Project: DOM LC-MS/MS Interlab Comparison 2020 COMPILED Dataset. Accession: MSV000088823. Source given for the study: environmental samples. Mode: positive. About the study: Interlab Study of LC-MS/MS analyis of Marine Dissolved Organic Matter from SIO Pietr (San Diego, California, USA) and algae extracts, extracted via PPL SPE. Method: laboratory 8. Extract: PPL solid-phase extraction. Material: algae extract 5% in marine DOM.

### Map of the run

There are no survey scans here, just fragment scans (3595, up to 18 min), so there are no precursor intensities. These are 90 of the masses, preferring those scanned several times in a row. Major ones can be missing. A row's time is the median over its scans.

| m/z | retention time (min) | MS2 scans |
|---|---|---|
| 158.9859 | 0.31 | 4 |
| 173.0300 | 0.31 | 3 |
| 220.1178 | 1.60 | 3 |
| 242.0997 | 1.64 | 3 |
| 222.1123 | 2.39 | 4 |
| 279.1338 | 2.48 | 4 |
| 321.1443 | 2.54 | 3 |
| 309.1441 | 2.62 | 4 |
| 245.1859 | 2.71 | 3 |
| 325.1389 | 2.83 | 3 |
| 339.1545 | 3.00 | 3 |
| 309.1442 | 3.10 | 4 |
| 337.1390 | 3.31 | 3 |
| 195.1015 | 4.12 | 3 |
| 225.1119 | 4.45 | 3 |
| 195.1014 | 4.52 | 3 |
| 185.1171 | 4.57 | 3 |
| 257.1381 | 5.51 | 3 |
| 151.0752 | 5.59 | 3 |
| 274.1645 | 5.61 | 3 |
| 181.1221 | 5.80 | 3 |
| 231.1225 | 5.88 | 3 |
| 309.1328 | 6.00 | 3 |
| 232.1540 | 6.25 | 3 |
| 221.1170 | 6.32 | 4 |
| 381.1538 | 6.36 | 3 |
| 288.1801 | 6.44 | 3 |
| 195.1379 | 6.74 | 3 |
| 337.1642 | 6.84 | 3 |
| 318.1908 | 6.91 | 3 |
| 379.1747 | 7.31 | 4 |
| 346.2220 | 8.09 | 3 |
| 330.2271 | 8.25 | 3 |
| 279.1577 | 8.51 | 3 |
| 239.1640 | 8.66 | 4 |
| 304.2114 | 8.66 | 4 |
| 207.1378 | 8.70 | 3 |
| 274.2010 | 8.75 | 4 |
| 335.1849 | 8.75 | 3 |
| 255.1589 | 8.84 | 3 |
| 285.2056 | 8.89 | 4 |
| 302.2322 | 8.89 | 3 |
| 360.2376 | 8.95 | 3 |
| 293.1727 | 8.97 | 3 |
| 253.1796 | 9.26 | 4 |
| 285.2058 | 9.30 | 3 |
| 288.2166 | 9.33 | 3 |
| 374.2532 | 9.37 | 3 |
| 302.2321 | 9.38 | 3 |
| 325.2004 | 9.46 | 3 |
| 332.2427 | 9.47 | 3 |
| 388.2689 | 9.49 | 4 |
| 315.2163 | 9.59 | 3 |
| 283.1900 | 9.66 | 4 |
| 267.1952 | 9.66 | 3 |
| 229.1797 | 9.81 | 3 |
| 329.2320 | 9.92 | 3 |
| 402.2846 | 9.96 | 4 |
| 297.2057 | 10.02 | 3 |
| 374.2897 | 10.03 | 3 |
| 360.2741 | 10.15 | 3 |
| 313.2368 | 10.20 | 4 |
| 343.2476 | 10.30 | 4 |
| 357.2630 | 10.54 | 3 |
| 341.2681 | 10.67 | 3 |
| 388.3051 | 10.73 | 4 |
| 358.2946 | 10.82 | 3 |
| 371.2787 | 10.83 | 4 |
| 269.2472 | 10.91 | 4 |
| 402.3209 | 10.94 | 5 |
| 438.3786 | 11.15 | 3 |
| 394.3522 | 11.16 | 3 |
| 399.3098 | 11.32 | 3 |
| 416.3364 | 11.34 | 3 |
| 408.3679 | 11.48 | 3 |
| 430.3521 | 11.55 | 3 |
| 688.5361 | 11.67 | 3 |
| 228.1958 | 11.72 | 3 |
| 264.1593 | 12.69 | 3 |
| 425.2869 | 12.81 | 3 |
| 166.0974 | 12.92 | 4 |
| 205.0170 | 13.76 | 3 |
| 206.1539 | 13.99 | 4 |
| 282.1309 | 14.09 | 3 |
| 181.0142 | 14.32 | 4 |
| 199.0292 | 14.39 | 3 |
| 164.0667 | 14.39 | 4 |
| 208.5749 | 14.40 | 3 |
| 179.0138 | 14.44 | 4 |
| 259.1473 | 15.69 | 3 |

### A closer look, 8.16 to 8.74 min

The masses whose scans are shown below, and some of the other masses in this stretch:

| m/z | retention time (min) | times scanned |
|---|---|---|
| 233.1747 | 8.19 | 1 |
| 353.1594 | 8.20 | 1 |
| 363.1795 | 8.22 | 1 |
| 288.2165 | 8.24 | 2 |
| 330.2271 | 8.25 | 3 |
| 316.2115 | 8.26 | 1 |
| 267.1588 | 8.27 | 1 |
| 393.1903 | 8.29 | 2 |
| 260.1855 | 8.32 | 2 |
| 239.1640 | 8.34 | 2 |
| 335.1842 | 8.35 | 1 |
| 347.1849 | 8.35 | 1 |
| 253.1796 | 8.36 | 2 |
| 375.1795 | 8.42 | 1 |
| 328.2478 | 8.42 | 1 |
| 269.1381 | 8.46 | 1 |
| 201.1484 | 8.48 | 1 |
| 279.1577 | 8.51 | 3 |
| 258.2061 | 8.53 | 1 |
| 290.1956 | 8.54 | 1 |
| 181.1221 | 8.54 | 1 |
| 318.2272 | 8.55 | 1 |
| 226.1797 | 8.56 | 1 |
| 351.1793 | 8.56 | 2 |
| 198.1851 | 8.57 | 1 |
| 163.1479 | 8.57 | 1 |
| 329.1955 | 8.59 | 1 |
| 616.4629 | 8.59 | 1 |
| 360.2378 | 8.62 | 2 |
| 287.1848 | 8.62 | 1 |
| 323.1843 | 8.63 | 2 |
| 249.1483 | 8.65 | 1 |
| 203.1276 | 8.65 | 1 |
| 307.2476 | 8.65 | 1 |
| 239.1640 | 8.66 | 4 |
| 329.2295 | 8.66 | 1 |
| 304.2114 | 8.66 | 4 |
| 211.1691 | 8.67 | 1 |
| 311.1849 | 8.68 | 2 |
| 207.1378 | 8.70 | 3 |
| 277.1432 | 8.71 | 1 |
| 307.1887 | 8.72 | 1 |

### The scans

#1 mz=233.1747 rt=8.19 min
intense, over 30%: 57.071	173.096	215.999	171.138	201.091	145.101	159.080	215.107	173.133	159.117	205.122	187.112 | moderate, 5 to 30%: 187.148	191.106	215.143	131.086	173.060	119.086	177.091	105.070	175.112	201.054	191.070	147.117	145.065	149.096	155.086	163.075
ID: Likely formula C12H24O4 ([M+H]+, ion C12H25O4+).

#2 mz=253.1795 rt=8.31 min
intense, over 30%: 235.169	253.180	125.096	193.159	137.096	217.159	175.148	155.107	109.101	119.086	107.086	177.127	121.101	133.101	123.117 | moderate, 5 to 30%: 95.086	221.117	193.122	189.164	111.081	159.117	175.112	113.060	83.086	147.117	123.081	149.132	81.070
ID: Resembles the [M+H-H2O]+ spectrum of 5-hydroxyculmorin (CC1(C)C(O)CCC2(C)C3C(O)CC2(C)C(O)C31, m/z 237.1849); the precursor differs by +O. Ion formula C15H25O3+. The link is tentative.
Fragment ions: 81.070: C6H9+; 83.086: C6H11+; 95.086: C7H11+; 107.086: C8H11+; 109.101: C8H13+; 111.081: C7H11O+; 113.060: C6H9O2+; 119.086: C9H11+; 121.101: C9H13+; 123.081: C8H11O+; 123.117: C9H15+; 125.096: C8H13O+; 133.101: C10H13+; 137.096: C9H13O+; 147.117: C11H15+; 149.132: C11H17+; 159.117: C12H15+; 175.112: C12H15O+; 175.148: C13H19+; 177.127: C12H17O+; 193.122: C12H17O2+; 193.159: C13H21O+; 217.159: C15H21O+; 235.169: C15H23O2+; 253.180: precursor

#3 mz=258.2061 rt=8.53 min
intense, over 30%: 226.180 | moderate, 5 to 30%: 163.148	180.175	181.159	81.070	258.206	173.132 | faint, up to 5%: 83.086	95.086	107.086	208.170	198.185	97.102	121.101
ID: Likely formula C14H27NO3 ([M+H]+, ion C14H28NO3+). Class: Fatty Acyls.
Fragment ions: 81.070: C6H9+; 83.086: C6H11+; 95.086: C7H11+; 107.086: C8H11+; 163.148: C12H19+; 173.132: C13H17+; 180.175: C12H22N+; 181.159: C12H21O+; 208.170: C13H22NO+; 226.180: C13H24NO2+; 258.206: precursor
Chance of each structure for C14H27NO3 [M+H]+: COC(=O)CCCCCCCCCCCC(N)=O (in silico): 0.09; 14-amino-14-oxotetradecanoic acid, NC(=O)CCCCCCCCCCCCC(=O)O (in silico): 0.03; something else: 0.88

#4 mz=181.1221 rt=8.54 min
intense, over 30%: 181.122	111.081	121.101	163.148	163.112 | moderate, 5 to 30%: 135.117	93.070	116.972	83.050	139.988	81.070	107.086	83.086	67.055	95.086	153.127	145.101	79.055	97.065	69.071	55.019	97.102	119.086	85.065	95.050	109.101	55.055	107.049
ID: Composition C11H17O2+; not identified further.
Fragment ions: 55.019: C3H3O+; 55.055: C4H7+; 67.055: C5H7+; 69.071: C5H9+; 79.055: C6H7+; 81.070: C6H9+; 83.050: C5H7O+; 83.086: C6H11+; 85.065: C5H9O+; 93.070: C7H9+; 95.050: C6H7O+; 95.086: C7H11+; 97.065: C6H9O+; 97.102: C7H13+; 107.049: C7H7O+; 107.086: C8H11+; 109.101: C8H13+; 111.081: C7H11O+; 119.086: C9H11+; 121.101: C9H13+; 135.117: C10H15+; 145.101: C11H13+; 153.127: C10H17O+; 163.112: C11H15O+; 181.122: precursor

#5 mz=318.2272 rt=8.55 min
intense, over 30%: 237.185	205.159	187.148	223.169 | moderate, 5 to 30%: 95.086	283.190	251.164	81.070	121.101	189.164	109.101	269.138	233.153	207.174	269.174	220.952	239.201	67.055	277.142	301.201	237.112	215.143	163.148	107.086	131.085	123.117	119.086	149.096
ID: Likely formula C16H28O5 ([M+NH4]+, ion C16H32NO5+).
Fragment ions: 67.055: C5H7+; 81.070: C6H9+; 95.086: C7H11+; 107.086: C8H11+; 109.101: C8H13+; 119.086: C9H11+; 121.101: C9H13+; 123.117: C9H15+; 131.085: C10H11+; 149.096: C10H13O+; 163.148: C12H19+; 187.148: C14H19+; 189.164: C14H21+; 205.159: C14H21O+; 207.174: C14H23O+; 215.143: C15H19O+; 223.169: C14H23O2+; 233.153: C15H21O2+; 237.185: C15H25O2+; 239.201: C15H27O2+; 251.164: C15H23O3+; 301.201: C16H29O5+

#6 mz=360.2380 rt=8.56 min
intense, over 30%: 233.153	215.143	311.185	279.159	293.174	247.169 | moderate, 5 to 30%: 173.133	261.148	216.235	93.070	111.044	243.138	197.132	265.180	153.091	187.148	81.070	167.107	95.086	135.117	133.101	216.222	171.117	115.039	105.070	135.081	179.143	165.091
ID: Composition C18H34NO6+; not identified further.
Fragment ions: 81.070: C6H9+; 93.070: C7H9+; 95.086: C7H11+; 105.070: C8H9+; 111.044: C6H7O2+; 115.039: C5H7O3+; 133.101: C10H13+; 135.081: C9H11O+; 135.117: C10H15+; 153.091: C9H13O2+; 165.091: C10H13O2+; 167.107: C10H15O2+; 171.117: C13H15+; 173.133: C13H17+; 179.143: C12H19O+; 187.148: C14H19+; 197.132: C15H17+; 215.143: C15H19O+; 233.153: C15H21O2+; 243.138: C16H19O2+; 247.169: C16H23O2+; 261.148: C16H21O3+; 265.180: C16H25O3+; 279.159: C16H23O4+; 293.174: C17H25O4+; 311.185: C17H27O5+

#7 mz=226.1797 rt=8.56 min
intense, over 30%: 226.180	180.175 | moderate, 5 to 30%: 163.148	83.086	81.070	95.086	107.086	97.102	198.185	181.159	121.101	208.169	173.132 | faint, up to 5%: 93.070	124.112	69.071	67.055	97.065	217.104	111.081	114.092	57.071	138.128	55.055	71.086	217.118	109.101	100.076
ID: Composition C13H24NO2+; not identified further.
Fragment ions: 55.055: C4H7+; 57.071: C4H9+; 67.055: C5H7+; 69.071: C5H9+; 71.086: C5H11+; 81.070: C6H9+; 83.086: C6H11+; 93.070: C7H9+; 95.086: C7H11+; 97.065: C6H9O+; 97.102: C7H13+; 100.076: C5H10NO+; 107.086: C8H11+; 109.101: C8H13+; 111.081: C7H11O+; 114.092: C6H12NO+; 121.101: C9H13+; 124.112: C8H14N+; 138.128: C9H16N+; 163.148: C12H19+; 173.132: C13H17+; 180.175: C12H22N+; 181.159: C12H21O+; 198.185: C12H24NO+; 208.169: C13H22NO+; 226.180: precursor

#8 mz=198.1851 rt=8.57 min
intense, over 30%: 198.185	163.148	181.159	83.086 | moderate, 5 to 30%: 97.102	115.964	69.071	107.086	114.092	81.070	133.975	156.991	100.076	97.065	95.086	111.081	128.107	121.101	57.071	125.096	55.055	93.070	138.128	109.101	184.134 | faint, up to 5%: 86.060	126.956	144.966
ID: Composition C12H24NO+; not identified further.
Fragment ions: 55.055: C4H7+; 57.071: C4H9+; 69.071: C5H9+; 81.070: C6H9+; 83.086: C6H11+; 86.060: C4H8NO+; 93.070: C7H9+; 95.086: C7H11+; 97.065: C6H9O+; 97.102: C7H13+; 100.076: C5H10NO+; 107.086: C8H11+; 109.101: C8H13+; 111.081: C7H11O+; 114.092: C6H12NO+; 121.101: C9H13+; 125.096: C8H13O+; 128.107: C7H14NO+; 138.128: C9H16N+; 163.148: C12H19+; 181.159: C12H21O+; 198.185: precursor

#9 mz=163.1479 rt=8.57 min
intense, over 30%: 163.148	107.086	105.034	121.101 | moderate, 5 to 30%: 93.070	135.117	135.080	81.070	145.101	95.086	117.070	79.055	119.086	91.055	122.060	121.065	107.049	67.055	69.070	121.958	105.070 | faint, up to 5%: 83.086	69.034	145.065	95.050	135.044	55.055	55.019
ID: Composition C12H19+; not identified further.
Fragment ions: 55.055: C4H7+; 67.055: C5H7+; 69.070: C5H9+; 79.055: C6H7+; 81.070: C6H9+; 83.086: C6H11+; 91.055: C7H7+; 93.070: C7H9+; 95.086: C7H11+; 105.070: C8H9+; 107.086: C8H11+; 119.086: C9H11+; 121.101: C9H13+; 135.117: C10H15+; 163.148: precursor

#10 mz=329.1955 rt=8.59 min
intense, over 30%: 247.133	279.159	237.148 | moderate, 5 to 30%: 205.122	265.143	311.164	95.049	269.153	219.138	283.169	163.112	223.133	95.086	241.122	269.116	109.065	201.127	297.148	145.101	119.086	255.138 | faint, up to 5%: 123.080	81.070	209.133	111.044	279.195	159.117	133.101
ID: Likely formula C17H28O6 ([M+H]+, ion C17H29O6+).
Fragment ions: 81.070: C6H9+; 95.049: C6H7O+; 95.086: C7H11+; 109.065: C7H9O+; 111.044: C6H7O2+; 119.086: C9H11+; 123.080: C8H11O+; 133.101: C10H13+; 145.101: C11H13+; 159.117: C12H15+; 163.112: C11H15O+; 201.127: C14H17O+; 209.133: C16H17+; 219.138: C14H19O2+; 223.133: C13H19O3+; 237.148: C14H21O3+; 247.133: C15H19O3+; 265.143: C15H21O4+; 279.159: C16H23O4+

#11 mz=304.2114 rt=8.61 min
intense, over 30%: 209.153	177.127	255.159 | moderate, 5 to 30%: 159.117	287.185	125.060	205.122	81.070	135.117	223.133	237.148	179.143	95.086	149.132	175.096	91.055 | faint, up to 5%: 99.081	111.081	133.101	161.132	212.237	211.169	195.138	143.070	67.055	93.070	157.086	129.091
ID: Likely formula C15H26O5 ([M+NH4]+, ion C15H30NO5+).
Fragment ions: 81.070: C6H9+; 91.055: C7H7+; 95.086: C7H11+; 99.081: C6H11O+; 125.060: C7H9O2+; 135.117: C10H15+; 149.132: C11H17+; 159.117: C12H15+; 175.096: C8H15O4+; 177.127: C12H17O+; 179.143: C12H19O+; 205.122: C13H17O2+; 209.153: C13H21O2+; 223.133: C13H19O3+; 237.148: C14H21O3+; 255.159: C14H23O4+

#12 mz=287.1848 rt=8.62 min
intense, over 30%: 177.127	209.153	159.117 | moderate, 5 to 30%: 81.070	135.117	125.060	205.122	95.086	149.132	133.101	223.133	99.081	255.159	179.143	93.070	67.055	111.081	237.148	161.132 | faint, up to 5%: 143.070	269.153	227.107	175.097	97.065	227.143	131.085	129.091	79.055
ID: Comes out with scan 11, and together they fit one molecule, C15H26O5, as [M+NH4]+ there and [M+H]+ here. The ion is then C15H27O5+.
Fragment ions: 67.055: C5H7+; 81.070: C6H9+; 93.070: C7H9+; 95.086: C7H11+; 97.065: C6H9O+; 99.081: C6H11O+; 111.081: C7H11O+; 125.060: C7H9O2+; 133.101: C10H13+; 135.117: C10H15+; 143.070: C7H11O3+; 149.132: C11H17+; 159.117: C12H15+; 161.132: C12H17+; 175.097: C8H15O4+; 177.127: C12H17O+; 179.143: C12H19O+; 205.122: C13H17O2+; 209.153: C13H21O2+; 223.133: C13H19O3+; 237.148: C14H21O3+; 255.159: C14H23O4+

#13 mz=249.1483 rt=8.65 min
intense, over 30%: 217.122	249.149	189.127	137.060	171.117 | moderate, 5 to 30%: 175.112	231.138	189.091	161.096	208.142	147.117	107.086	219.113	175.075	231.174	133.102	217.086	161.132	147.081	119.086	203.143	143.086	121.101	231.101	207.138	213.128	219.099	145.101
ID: Composition C15H21O3+; not identified further.
Fragment ions: 107.086: C8H11+; 119.086: C9H11+; 121.101: C9H13+; 133.102: C10H13+; 137.060: C8H9O2+; 143.086: C11H11+; 145.101: C11H13+; 147.081: C10H11O+; 147.117: C11H15+; 161.096: C11H13O+; 161.132: C12H17+; 171.117: C13H15+; 175.075: C11H11O2+; 175.112: C12H15O+; 189.091: C12H13O2+; 189.127: C13H17O+; 203.143: C14H19O+; 207.138: C13H19O2+; 213.128: C15H17O+; 217.122: C14H17O2+; 231.138: C15H19O2+; 249.149: precursor

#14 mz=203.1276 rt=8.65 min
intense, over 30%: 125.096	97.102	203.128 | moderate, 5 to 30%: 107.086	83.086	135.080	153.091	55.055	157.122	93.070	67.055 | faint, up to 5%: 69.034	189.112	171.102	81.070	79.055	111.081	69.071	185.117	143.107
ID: Composition C10H19O4+; not identified further. May be an in-source fragment.
Fragment ions: 55.055: C4H7+; 67.055: C5H7+; 69.034: C4H5O+; 79.055: C6H7+; 81.070: C6H9+; 83.086: C6H11+; 93.070: C7H9+; 97.102: C7H13+; 107.086: C8H11+; 125.096: C8H13O+; 135.080: C9H11O+; 153.091: C9H13O2+; 157.122: C9H17O2+; 171.102: C9H15O3+; 189.112: C9H17O4+; 203.128: precursor

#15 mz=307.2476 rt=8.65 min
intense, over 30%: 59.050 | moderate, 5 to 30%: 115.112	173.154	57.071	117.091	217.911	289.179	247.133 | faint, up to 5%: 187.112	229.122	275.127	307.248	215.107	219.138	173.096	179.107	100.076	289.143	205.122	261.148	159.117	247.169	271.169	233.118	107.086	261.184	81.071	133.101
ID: Likely formula C16H34O5 ([M+H]+, ion C16H35O5+). Class: Organooxygen compounds.
Fragment ions: 57.071: C4H9+; 59.050: C3H7O+; 115.112: C7H15O+; 117.091: C6H13O2+; 173.154: C10H21O2+; 307.248: precursor
Chance of each structure for C16H34O5 [M+H]+: 3-[3-[3-(3-butoxypropoxy)propoxy]propoxy]propan-1-ol, CCCCOCCCOCCCOCCCOCCCO: 0.18; CCCCOCC(C)OCC(C)OCC(C)OCC(C)O: 0.13; something else: 0.69

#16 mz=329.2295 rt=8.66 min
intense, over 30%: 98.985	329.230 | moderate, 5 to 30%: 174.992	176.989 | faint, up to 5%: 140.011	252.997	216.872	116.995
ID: Comes out with scan 15, and the two masses fit one molecule, C16H34O5, as [M+H]+ there and [M+Na]+ here. The ion is then C16H34NaO5+.

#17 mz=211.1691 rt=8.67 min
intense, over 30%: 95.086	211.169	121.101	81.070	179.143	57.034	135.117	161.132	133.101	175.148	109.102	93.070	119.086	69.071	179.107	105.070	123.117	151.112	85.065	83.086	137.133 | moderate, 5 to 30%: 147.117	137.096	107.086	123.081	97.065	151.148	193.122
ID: Composition C13H23O2+; not identified further. Class: Fatty Acyls.
Fragment ions: 57.034: C3H5O+; 69.071: C5H9+; 81.070: C6H9+; 83.086: C6H11+; 85.065: C5H9O+; 93.070: C7H9+; 95.086: C7H11+; 97.065: C6H9O+; 105.070: C8H9+; 107.086: C8H11+; 109.102: C8H13+; 121.101: C9H13+; 123.081: C8H11O+; 123.117: C9H15+; 133.101: C10H13+; 135.117: C10H15+; 137.096: C9H13O+; 137.133: C10H17+; 147.117: C11H15+; 151.112: C10H15O+; 151.148: C11H19+; 161.132: C12H17+; 175.148: C13H19+; 179.143: C12H19O+; 211.169: precursor

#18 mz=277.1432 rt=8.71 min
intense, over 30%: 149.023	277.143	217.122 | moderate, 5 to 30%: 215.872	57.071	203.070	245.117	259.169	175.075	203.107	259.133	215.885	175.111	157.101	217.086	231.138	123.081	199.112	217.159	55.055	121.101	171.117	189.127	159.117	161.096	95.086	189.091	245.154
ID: Composition C16H21O4+; not identified further.
Fragment ions: 55.055: C4H7+; 57.071: C4H9+; 95.086: C7H11+; 121.101: C9H13+; 123.081: C8H11O+; 149.023: C8H5O3+; 157.101: C12H13+; 159.117: C12H15+; 161.096: C11H13O+; 171.117: C13H15+; 175.075: C11H11O2+; 175.111: C12H15O+; 189.091: C12H13O2+; 189.127: C13H17O+; 199.112: C14H15O+; 203.070: C12H11O3+; 203.107: C13H15O2+; 217.086: C13H13O3+; 217.122: C14H17O2+; 231.138: C15H19O2+; 245.117: C15H17O3+; 259.133: C16H19O3+; 277.143: precursor

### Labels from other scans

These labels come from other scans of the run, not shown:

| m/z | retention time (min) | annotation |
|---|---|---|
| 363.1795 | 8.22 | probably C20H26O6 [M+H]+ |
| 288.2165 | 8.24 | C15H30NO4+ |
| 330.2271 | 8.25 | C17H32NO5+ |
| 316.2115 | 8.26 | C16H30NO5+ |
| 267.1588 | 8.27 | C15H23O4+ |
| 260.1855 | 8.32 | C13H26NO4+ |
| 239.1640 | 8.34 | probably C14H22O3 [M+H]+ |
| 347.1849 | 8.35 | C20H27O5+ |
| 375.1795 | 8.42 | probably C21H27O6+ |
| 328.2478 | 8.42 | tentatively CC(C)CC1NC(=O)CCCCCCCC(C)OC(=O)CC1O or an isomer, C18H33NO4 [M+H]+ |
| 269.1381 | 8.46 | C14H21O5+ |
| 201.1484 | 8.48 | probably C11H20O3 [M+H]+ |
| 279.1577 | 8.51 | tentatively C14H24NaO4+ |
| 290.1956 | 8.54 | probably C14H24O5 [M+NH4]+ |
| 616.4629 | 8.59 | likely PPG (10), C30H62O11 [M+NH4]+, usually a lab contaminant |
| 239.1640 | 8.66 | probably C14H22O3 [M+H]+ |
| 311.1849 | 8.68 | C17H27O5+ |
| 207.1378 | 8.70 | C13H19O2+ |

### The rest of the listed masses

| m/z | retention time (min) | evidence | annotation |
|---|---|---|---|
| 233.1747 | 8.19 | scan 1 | probably C12H24O4 [M+H]+ |
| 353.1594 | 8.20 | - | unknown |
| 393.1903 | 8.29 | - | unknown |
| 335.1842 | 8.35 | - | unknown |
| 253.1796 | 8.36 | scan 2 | C15H25O3+ |
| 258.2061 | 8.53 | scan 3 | probably C14H27NO3 [M+H]+ |
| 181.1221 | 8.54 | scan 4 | C11H17O2+ |
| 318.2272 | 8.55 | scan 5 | probably C16H28O5 [M+NH4]+ |
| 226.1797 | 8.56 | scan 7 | C13H24NO2+ |
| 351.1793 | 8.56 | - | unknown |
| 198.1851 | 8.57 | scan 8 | C12H24NO+ |
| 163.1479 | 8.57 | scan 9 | C12H19+ |
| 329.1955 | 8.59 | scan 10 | probably C17H28O6 [M+H]+ |
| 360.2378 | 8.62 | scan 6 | C18H34NO6+ |
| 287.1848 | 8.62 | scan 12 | probably C15H26O5 [M+H]+ |
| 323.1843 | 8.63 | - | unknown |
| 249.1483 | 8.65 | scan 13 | C15H21O3+ |
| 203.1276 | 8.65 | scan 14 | C10H19O4+ |
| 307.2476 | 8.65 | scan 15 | probably C16H34O5 [M+H]+ |
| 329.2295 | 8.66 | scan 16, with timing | probably [M+Na]+ of the molecule that gives 307.2476 (C16H34O5) |
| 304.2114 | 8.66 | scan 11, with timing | probably [M+NH4]+ of the molecule that gives 287.1848 (C15H26O5) |
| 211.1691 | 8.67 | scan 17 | C13H23O2+ |
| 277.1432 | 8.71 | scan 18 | C16H21O4+ |
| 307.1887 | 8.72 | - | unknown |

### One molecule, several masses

- At 8.62 min, 2 masses probably come from one molecule, C15H26O5: 287.1848 [M+H]+ and 304.2114 [M+NH4]+.
- At 8.65 min, 2 masses probably come from one molecule, C16H34O5: 307.2476 [M+H]+ and 329.2295 [M+Na]+.